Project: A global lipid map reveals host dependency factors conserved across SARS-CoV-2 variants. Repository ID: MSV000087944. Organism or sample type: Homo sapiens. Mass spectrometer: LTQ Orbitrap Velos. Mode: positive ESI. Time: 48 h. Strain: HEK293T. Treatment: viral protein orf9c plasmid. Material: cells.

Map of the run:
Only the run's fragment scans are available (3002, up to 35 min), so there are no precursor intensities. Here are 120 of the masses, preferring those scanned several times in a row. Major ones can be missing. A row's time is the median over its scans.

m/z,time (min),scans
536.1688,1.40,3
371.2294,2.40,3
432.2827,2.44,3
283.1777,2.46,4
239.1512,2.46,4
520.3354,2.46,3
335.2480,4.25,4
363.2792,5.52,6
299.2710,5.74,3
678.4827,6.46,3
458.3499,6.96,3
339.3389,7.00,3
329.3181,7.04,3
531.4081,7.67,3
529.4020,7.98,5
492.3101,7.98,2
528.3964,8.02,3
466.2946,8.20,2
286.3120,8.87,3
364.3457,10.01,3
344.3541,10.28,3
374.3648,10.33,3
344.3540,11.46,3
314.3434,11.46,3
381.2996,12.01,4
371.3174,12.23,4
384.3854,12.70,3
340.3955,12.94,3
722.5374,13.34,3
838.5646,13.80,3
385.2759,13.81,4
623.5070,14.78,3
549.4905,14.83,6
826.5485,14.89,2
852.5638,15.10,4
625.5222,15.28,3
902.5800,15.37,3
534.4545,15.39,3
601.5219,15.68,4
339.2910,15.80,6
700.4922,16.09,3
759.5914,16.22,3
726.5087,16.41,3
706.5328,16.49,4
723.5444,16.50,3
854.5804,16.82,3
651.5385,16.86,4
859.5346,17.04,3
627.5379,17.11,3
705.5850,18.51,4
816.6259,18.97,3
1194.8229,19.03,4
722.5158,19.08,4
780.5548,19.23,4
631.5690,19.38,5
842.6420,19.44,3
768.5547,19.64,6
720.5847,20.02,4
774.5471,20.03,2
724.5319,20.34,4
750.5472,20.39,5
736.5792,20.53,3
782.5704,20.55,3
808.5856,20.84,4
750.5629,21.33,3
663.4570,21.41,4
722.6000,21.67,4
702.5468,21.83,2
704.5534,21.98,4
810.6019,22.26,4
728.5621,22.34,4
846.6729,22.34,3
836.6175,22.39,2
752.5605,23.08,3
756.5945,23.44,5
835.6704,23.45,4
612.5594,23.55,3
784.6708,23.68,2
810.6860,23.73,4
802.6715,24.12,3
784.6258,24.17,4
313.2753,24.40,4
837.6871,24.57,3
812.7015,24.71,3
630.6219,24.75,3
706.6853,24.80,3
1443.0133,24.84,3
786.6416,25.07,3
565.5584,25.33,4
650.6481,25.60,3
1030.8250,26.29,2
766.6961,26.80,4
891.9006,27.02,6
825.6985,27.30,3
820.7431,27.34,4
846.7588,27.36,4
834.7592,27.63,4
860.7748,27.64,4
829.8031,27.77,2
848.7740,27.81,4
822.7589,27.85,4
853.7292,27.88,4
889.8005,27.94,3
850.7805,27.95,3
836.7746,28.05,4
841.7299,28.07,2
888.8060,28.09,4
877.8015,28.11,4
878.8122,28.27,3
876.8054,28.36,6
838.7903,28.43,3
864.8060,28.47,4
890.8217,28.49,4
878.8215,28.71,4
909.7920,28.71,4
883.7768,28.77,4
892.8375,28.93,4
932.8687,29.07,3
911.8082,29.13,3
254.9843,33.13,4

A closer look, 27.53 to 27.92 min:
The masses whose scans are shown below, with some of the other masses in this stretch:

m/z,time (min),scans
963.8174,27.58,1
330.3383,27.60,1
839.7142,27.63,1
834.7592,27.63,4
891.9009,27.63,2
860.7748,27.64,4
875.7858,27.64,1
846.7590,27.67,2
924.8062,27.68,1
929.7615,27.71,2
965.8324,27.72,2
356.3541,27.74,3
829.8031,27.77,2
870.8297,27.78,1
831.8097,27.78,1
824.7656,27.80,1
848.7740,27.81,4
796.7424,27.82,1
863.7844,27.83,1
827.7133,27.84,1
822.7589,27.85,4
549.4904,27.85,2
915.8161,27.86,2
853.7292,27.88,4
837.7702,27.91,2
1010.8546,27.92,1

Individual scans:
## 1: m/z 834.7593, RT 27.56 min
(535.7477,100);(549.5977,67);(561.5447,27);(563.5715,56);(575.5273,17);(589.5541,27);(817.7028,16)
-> Best ion formula, uncertain: C52H100NO6+.

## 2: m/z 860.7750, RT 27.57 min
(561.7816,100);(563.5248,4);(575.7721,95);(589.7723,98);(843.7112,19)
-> Best ion formula, uncertain: C54H102NO6+. This scan alone may not settle the call. Some main peaks are unassigned, so the spectrum may be mixed.

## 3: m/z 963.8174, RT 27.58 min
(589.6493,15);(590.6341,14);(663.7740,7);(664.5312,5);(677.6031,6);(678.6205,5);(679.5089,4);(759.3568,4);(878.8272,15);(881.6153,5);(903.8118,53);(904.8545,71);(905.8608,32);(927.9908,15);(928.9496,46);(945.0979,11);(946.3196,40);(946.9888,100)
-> Best ion formula, uncertain: C61H107N2O6+. Another ion of the same compound would help confirm this. Some main peaks are unassigned, so the spectrum may be mixed.

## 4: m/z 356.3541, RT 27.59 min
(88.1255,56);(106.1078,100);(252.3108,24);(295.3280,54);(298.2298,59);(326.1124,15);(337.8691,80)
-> Ion formula C22H46NO2+; adduct and structure open. Some main peaks are unassigned, so the spectrum may be mixed.

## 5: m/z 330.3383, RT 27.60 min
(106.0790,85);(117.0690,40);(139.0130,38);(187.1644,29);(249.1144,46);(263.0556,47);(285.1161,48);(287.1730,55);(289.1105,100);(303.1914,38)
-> Likely formula C20H40O2 ([M+NH4]+, ion C20H44NO2+). Some main peaks are unassigned, so the spectrum may be mixed.

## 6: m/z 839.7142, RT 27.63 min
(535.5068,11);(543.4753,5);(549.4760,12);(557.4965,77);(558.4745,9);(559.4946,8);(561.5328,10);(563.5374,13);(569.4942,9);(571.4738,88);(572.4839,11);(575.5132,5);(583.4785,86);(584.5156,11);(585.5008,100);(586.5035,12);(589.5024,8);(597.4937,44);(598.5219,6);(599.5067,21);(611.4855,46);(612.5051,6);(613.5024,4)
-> Best ion formula, uncertain: C52H96NaO6+. Another ion of the same compound would help confirm this.

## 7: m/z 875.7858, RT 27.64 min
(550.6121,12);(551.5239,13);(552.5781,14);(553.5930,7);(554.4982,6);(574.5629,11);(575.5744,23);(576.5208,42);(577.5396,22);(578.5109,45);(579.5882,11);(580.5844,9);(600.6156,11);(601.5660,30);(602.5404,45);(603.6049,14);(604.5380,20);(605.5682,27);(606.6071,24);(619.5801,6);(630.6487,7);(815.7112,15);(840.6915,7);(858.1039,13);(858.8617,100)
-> Best ion formula, uncertain: C54H103N2O6+. This scan alone may not settle the call.

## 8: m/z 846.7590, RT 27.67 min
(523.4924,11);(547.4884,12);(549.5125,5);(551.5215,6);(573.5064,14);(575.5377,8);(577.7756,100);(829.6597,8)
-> Ion formula C53H100NO6+; adduct and structure open. This scan alone may not settle the call. Some main peaks are unassigned, so the spectrum may be mixed.

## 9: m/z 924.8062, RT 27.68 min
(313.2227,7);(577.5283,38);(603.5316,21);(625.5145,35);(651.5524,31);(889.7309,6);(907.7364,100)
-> Ion formula C59H106NO6+; adduct and structure open. This scan alone may not settle the call.

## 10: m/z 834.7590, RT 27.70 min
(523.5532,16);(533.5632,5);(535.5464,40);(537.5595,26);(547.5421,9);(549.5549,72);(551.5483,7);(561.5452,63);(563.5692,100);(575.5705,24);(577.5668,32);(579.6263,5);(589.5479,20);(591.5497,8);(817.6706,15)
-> Ion formula C52H100NO6+; adduct and structure open. This scan alone may not settle the call.

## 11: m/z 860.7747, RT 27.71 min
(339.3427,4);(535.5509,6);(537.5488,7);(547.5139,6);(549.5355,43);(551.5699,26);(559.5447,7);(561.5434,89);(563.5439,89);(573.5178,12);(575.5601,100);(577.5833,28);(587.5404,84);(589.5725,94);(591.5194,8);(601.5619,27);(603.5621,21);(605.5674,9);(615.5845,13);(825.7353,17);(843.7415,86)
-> Best ion formula, uncertain: C54H102NO6+.

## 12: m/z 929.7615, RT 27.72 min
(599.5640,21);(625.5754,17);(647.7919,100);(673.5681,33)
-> Ion formula C59H102NaO6+; adduct and structure open. This scan alone may not settle the call.

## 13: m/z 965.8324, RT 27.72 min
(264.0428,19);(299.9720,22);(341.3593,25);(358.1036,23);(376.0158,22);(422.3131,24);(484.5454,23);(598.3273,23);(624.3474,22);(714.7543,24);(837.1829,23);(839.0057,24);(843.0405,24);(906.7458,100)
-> Best ion formula, uncertain: C61H109N2O6+. Another ion of the same compound would help confirm this.

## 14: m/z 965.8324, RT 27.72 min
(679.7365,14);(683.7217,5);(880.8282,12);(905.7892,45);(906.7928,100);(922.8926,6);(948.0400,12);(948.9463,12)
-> Best ion formula, uncertain: C61H109N2O6+. Another ion of the same compound would help confirm this.

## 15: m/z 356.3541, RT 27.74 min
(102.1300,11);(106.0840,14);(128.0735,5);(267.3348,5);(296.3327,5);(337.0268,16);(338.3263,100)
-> Ion formula C22H46NO2+; adduct and structure open. Some main peaks are unassigned, so the spectrum may be mixed.

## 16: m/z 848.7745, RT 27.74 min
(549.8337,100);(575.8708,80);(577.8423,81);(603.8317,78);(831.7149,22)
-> Best ion formula, uncertain: C53H102NO6+. Some main peaks are unassigned, so the spectrum may be mixed.

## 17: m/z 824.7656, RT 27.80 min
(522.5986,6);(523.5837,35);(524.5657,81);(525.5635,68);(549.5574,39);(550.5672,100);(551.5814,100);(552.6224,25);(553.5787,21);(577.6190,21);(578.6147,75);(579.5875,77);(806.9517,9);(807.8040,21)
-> Best ion formula, uncertain: C51H100NO6+. What was isolated is the M+2 isotope of that ion.

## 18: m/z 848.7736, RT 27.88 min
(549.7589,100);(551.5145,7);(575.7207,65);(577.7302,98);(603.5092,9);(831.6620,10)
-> Best ion formula, uncertain: C53H102NO6+.

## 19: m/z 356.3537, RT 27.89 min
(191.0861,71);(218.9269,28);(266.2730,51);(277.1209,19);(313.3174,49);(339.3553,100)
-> Ion formula C22H46NO2+; adduct and structure open. This scan alone may not settle the call.

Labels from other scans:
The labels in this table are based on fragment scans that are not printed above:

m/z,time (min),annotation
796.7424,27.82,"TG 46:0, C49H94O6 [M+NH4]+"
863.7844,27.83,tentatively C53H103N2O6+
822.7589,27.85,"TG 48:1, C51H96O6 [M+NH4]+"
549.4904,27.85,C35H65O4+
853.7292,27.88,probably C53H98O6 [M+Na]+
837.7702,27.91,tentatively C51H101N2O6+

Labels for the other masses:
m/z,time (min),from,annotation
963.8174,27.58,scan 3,tentatively C61H107N2O6+ (the spectrum may be mixed)
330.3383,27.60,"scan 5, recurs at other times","probably C20H40O2 [M+NH4]+ (the spectrum may be mixed) (perhaps background, or a peak's tail)"
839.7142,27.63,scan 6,tentatively C52H96NaO6+
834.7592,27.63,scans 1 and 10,tentatively C52H100NO6+
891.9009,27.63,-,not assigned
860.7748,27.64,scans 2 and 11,tentatively C54H102NO6+ (the spectrum may be mixed)
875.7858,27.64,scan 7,tentatively C54H103N2O6+
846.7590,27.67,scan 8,probably C53H100NO6+ (the spectrum may be mixed)
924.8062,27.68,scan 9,probably C59H106NO6+
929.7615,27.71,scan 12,probably C59H102NaO6+
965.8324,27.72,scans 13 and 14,tentatively C61H109N2O6+
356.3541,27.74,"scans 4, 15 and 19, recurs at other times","probably C22H46NO2+ (the spectrum may be mixed) (perhaps background, or a peak's tail)"
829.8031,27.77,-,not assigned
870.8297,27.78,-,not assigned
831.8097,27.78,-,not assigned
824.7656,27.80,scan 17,perhaps an isotope peak of C51H100NO6+
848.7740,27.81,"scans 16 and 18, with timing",probably [M+NH4]+ of the molecule that gives 853.7292 (C53H98O6)
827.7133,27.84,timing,probably [M+Na]+ of the molecule that gives 822.7589 (TG 48:1)
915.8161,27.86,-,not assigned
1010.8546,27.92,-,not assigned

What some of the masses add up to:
- At 27.85 min, 2 masses probably come from one molecule, TG 48:1 (C51H96O6): 822.7589 [M+NH4]+ and 827.7133 [M+Na]+.
- At 27.88 min, 2 masses probably come from one molecule, C53H98O6: 853.7292 [M+Na]+ and 848.7740 [M+NH4]+.